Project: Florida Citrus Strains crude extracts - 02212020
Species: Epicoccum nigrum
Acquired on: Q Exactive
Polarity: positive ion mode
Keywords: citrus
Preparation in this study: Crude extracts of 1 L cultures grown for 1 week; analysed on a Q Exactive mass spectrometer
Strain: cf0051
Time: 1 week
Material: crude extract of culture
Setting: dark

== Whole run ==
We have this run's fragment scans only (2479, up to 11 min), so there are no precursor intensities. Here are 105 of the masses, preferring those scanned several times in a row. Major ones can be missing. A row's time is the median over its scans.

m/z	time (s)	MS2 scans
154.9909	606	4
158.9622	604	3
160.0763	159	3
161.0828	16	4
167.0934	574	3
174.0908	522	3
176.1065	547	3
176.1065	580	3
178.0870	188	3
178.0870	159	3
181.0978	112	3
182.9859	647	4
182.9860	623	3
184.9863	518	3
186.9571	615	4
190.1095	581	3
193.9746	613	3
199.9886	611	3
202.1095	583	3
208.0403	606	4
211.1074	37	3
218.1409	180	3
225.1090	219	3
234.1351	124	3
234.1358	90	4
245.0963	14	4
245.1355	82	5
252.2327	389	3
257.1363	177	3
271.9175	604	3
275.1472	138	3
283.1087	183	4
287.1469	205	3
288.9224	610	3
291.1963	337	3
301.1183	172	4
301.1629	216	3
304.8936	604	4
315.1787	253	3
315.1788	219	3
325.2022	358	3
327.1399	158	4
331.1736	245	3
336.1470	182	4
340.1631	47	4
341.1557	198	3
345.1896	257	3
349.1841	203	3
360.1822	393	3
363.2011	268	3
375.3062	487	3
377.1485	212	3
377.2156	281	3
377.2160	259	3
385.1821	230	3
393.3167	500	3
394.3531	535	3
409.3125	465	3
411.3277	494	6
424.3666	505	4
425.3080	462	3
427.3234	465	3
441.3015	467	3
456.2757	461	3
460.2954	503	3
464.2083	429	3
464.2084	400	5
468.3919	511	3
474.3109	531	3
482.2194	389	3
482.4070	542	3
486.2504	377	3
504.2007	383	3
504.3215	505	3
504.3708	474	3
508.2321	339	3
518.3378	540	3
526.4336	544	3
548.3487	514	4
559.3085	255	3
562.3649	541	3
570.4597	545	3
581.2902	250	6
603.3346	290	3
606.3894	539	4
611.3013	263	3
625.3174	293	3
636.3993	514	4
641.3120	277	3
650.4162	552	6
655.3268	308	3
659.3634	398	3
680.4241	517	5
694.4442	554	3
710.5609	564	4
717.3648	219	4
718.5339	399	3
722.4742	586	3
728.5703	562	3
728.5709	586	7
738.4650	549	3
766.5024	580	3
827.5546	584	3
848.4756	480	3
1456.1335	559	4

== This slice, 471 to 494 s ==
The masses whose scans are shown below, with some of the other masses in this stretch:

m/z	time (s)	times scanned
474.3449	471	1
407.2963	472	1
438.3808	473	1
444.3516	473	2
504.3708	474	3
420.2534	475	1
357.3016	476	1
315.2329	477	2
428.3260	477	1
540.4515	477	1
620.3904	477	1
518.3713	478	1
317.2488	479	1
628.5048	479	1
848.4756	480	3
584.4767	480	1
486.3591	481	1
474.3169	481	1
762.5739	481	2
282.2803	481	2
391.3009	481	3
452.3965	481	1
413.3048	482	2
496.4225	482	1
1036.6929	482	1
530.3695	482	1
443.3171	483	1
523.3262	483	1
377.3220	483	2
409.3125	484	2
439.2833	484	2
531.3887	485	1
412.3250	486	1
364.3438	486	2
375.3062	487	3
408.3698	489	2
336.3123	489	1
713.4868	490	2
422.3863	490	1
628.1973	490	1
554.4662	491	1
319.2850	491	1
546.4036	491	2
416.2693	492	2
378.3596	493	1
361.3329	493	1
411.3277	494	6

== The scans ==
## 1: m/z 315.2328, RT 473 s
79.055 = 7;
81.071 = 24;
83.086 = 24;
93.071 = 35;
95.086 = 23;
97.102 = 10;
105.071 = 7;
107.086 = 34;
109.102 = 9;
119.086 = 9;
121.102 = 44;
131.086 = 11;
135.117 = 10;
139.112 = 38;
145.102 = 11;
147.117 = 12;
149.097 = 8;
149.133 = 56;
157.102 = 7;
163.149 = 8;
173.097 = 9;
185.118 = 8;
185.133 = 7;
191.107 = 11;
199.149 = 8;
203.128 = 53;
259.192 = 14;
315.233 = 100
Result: Composition C21H31O2+; not identified further.

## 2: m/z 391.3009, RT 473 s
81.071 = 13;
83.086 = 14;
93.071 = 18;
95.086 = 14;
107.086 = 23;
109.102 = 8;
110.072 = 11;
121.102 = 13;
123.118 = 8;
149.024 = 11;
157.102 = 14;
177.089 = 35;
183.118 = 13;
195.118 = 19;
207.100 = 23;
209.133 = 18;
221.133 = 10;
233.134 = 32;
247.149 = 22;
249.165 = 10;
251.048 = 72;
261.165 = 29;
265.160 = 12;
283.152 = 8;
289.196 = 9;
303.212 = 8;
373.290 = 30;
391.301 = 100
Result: Losses from the precursor: H2O to 373.290. Fragments with one fitting formula: 157.102 C12H13+, 107.086 C8H11+, 95.086 C7H11+, 93.071 C7H9+, 83.086 C6H11+.

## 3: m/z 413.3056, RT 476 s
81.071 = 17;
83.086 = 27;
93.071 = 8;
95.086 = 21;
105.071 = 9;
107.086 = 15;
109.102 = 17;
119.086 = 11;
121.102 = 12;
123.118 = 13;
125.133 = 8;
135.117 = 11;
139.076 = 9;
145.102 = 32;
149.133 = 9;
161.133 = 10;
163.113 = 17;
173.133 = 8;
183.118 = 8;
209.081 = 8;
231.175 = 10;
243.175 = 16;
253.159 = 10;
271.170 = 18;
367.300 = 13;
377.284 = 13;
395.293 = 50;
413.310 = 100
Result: Tentative composition C27H41O3+. Another ion of the same compound would help confirm this.

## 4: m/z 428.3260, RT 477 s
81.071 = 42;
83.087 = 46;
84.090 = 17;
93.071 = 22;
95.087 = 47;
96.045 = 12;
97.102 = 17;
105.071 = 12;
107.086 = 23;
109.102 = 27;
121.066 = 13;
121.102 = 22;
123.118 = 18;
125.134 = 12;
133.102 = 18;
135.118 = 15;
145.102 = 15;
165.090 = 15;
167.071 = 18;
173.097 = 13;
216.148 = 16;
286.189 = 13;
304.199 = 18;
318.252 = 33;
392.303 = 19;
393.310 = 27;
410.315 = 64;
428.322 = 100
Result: Tentative formulas, best first: C24H43N3NaO2+ 0.08. Losses from the precursor: H2O to 410.315. Fragments with one fitting formula: 121.102 C9H13+, 109.102 C8H13+, 107.086 C8H11+, 95.087 C7H11+, 83.087 C6H11+.

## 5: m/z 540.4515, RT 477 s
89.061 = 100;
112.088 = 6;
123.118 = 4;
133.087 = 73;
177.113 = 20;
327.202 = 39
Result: Peaks explained: 327.202 C14H31O8+, 123.118 C9H15+. Tentatively CCCCCCCCCCCCCCOCCOCCOCCOCCOCCOCCOCCO or a related isomer (C28H58O8, [M+NH4]+). Likely class: Organooxygen compounds.

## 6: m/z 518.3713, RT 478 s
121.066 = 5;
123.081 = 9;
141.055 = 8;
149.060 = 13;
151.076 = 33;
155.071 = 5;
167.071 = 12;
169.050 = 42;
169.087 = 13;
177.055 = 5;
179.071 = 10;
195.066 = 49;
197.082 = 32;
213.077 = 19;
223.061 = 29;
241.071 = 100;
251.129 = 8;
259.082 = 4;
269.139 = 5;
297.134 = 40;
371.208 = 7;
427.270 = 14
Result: Peaks explained: 241.071 C11H13O6+, 195.066 C10H11O4+, 169.050 C8H9O4+. Likely formula C27H48O8 ([M+NH4]+, ion C27H52NO8+).

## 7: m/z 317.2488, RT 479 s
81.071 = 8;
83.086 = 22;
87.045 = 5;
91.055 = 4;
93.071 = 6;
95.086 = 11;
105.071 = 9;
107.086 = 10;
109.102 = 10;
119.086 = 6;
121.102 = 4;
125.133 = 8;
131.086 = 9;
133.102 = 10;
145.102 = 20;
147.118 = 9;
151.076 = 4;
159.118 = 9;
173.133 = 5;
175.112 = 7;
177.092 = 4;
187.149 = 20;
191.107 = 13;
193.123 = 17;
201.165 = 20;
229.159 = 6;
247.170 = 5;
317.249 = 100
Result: Fragments: 201.165 C15H21+, 83.086 C6H11+. Likely formula C21H32O2 ([M+H]+, ion C21H33O2+).

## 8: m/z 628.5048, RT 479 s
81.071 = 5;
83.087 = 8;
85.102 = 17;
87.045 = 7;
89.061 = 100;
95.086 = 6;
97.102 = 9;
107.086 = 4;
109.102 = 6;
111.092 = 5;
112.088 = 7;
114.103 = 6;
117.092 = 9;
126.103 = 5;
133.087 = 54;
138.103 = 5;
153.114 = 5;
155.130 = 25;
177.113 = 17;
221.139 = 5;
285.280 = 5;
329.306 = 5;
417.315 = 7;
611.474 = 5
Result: Tentative composition C32H70NO10+. A better scan would help confirm this.

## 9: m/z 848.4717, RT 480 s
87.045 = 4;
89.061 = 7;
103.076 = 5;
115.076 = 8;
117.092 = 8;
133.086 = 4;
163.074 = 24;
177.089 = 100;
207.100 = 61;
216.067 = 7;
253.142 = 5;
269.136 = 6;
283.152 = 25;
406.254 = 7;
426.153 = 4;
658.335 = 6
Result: Fragments with one fitting formula: 117.092 C6H13O2+, 115.076 C6H11O2+, 103.076 C5H11O2+, 89.061 C4H9O2+.

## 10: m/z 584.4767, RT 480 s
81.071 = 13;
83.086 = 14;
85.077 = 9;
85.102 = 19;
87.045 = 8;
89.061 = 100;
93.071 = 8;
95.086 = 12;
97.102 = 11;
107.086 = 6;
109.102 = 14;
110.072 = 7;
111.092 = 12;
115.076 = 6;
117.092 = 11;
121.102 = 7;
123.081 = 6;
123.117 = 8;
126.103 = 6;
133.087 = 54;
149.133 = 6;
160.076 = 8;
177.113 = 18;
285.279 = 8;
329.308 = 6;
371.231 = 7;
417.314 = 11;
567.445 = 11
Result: Likely formula C30H62O9 ([M+NH4]+, ion C30H66NO9+). A better scan would help confirm this.
Candidates for C30H62O9 [M+NH4]+, with the chance of each: CCCCCCCCCCCCCCOCCOCCOCCOCCOCCOCCOCCOCCO, p=48%; other, p=52%

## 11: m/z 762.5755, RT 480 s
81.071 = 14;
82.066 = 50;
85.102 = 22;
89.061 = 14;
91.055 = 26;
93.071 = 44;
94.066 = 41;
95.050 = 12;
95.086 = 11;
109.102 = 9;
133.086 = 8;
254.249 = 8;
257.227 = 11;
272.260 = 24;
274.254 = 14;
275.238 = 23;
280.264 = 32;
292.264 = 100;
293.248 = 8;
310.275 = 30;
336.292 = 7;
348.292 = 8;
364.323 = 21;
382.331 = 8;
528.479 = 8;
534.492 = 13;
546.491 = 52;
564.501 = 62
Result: Fragments with one fitting formula: 94.066 C6H8N+, 93.071 C7H9+, 91.055 C7H7+, 85.102 C6H13+, 82.066 C5H8N+. Commonly read as 91.055 (benzyl or tropylium), though other structures fit.

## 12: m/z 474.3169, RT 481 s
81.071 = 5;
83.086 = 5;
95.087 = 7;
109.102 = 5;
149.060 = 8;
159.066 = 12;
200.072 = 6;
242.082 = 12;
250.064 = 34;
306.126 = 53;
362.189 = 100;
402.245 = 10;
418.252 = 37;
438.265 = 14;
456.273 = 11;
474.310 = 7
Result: Tentative composition C28H45NO3P+. Likely class: Benzene and substituted derivatives.
Candidates for C28H44NO3P [M+H]+, with the chance of each: CC(C)(C)c1ccc(OP(N)(=O)Oc2ccc(C(C)(C)C)cc2C(C)(C)C)c(C(C)(C)C)c1 (in silico), p=18%; other, p=82%

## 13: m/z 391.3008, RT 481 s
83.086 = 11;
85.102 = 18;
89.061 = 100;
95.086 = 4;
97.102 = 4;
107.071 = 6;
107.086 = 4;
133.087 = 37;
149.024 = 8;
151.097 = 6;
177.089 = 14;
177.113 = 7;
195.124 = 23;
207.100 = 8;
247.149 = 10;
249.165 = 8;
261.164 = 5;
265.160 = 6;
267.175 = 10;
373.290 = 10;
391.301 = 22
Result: Tentative composition C28H39O+. Another ion of the same compound would help confirm this. Some main peaks are unassigned, so the spectrum may be mixed.

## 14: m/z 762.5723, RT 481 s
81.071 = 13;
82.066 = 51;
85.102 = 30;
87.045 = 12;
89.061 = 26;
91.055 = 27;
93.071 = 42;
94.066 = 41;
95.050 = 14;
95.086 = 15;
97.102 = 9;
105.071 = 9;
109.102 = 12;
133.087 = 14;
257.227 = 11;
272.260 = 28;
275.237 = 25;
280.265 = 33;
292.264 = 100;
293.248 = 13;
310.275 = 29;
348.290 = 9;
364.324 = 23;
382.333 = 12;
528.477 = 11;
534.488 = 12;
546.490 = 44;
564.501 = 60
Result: Fragments with one fitting formula: 94.066 C6H8N+, 93.071 C7H9+, 91.055 C7H7+, 85.102 C6H13+, 82.066 C5H8N+. Commonly read as 91.055 (benzyl or tropylium), though other structures fit.

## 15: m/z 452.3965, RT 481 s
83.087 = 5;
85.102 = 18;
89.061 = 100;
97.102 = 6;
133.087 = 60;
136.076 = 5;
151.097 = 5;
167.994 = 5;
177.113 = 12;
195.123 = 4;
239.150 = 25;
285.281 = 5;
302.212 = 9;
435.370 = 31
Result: Tentatively CCCCCCCCCCCCCCOCCOCCOCCOCCOCCO or a related isomer (C24H50O6, [M+NH4]+). Likely class: Organooxygen compounds.
Candidates for C24H50O6 [M+NH4]+, with the chance of each: CCCCCCCCCCCCCCOCCOCCOCCOCCOCCO, p=33%; other, p=67%

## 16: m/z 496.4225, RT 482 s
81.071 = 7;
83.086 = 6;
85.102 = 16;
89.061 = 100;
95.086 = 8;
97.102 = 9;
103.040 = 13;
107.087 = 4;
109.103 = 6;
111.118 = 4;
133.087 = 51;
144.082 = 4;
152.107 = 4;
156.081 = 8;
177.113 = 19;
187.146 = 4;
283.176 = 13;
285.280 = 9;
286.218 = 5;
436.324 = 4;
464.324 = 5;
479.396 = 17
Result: Tentatively 3,6,9,12,15,18-Hexaoxadotriacontan-1-ol, CCCCCCCCCCCCCCOCCOCCOCCOCCOCCOCCO or a related isomer (C26H54O7, [M+NH4]+). Likely class: Organooxygen compounds.
Candidates for C26H54O7 [M+NH4]+, with the chance of each: 3,6,9,12,15,18-Hexaoxadotriacontan-1-ol, CCCCCCCCCCCCCCOCCOCCOCCOCCOCCOCCO, p=34%; other, p=66%

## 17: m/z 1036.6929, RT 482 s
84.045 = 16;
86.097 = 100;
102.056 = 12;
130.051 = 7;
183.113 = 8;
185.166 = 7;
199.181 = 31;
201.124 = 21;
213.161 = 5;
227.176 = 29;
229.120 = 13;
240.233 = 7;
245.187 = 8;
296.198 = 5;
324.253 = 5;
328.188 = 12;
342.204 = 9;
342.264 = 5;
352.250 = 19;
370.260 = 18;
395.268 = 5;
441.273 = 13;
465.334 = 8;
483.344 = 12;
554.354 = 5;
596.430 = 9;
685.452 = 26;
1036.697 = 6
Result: Likely formula C53H93N7O13 ([M+H]+, ion C53H94N7O13+). Likely class: Peptidomimetics.

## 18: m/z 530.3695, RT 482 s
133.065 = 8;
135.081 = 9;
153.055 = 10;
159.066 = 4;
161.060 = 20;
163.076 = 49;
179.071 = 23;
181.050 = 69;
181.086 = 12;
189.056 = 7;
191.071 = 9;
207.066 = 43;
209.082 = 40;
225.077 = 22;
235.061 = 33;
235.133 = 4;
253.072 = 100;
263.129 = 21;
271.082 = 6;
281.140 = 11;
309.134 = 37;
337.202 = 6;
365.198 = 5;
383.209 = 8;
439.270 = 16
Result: Likely formula C28H48O8 ([M+NH4]+, ion C28H52NO8+).

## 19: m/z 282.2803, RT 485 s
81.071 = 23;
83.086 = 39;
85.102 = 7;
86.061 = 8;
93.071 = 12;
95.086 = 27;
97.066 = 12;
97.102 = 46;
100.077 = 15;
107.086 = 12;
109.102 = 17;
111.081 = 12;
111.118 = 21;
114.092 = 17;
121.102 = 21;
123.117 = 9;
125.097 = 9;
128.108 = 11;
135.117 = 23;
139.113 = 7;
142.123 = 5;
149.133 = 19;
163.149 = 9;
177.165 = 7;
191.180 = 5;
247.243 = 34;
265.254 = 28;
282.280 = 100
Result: Fragments: 265.254 C18H33O+, 247.243 C18H31+, 97.102 C7H13+, 83.086 C6H11+. A weak lead: FA 18:1 amide, C18H35NO, [M+H]+.

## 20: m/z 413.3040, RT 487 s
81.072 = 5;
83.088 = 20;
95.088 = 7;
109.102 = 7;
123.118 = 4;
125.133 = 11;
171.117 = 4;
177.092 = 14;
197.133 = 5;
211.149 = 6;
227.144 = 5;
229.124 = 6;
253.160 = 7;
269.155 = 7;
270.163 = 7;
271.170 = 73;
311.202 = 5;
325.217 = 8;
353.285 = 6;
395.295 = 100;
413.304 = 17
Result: Tentative formulas, best first: C25H42NaO3+ 0.24. Losses from the precursor: H2O to 395.295. Fragments with one fitting formula: 125.133 C9H17+, 109.102 C8H13+.

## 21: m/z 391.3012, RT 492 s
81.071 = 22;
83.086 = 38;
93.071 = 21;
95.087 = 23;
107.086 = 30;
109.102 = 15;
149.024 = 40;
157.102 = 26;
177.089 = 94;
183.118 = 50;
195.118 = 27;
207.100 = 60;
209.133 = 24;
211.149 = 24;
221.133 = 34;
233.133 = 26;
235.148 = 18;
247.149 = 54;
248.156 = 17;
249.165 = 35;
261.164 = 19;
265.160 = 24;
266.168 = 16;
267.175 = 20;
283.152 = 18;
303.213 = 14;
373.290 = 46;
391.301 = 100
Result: Composition C28H39O+; not identified further. Another ion of the same compound would help confirm this.

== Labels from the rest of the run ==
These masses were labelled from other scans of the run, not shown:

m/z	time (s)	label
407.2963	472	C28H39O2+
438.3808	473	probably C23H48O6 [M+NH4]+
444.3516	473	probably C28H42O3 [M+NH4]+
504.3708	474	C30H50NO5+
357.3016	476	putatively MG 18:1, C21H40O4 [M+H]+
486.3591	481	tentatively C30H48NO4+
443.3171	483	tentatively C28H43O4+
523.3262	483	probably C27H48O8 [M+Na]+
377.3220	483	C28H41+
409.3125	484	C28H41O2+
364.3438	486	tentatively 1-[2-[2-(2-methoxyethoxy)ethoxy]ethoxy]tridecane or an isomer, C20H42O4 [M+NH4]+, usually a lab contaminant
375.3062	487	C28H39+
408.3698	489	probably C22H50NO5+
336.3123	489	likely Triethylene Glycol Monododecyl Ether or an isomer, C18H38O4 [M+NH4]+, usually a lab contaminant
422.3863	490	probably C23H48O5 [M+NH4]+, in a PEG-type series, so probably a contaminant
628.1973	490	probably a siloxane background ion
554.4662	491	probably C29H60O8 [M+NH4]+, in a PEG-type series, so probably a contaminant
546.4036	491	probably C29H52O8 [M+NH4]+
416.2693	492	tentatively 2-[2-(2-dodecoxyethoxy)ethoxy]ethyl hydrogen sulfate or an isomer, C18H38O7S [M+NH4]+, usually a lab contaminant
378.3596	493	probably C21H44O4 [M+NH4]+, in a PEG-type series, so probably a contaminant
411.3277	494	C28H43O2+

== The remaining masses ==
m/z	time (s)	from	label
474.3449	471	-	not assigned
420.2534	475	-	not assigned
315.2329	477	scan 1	C21H31O2+
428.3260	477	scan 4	not assigned
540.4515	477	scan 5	tentatively CCCCCCCCCCCCCCOCCOCCOCCOCCOCCOCCOCCO or an isomer, C28H58O8 [M+NH4]+, usually a lab contaminant
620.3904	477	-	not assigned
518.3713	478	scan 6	probably C27H48O8 [M+NH4]+
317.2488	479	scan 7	probably C21H32O2 [M+H]+
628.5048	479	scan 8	tentatively C32H70NO10+
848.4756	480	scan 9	not assigned
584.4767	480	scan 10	probably C30H62O9 [M+NH4]+
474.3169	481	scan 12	tentatively C28H45NO3P+
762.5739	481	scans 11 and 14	not assigned
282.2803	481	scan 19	tentatively FA 18:1 amide, C18H35NO [M+H]+, usually a lab contaminant
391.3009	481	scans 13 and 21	tentatively C28H39O+ (the spectrum may be mixed)
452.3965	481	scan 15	tentatively CCCCCCCCCCCCCCOCCOCCOCCOCCOCCO or an isomer, C24H50O6 [M+NH4]+, usually a lab contaminant
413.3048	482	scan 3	tentatively C27H41O3+
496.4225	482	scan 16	tentatively 3,6,9,12,15,18-Hexaoxadotriacontan-1-ol or an isomer, C26H54O7 [M+NH4]+, usually a lab contaminant
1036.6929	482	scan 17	probably C53H93N7O13 [M+H]+
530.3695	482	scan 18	probably C28H48O8 [M+NH4]+
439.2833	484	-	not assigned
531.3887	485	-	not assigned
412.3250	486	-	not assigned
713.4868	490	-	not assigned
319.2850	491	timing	probably [M+H]+ of the molecule that gives 336.3123 (likely Triethylene Glycol Monododecyl Ether or an isomer), usually a lab contaminant
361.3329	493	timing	probably [M+H]+ of the molecule that gives 378.3596 (C21H44O4), in a PEG-type series, so probably a contaminant

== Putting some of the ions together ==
- At 489 s, 2 masses probably come from one molecule, likely Triethylene Glycol Monododecyl Ether or an isomer (C18H38O4), usually a lab contaminant: 336.3123 [M+NH4]+ and 319.2850 [M+H]+.
- At 493 s, 2 masses probably come from one molecule, C21H44O4, in a PEG-type series, so probably a contaminant: 378.3596 [M+NH4]+ and 361.3329 [M+H]+.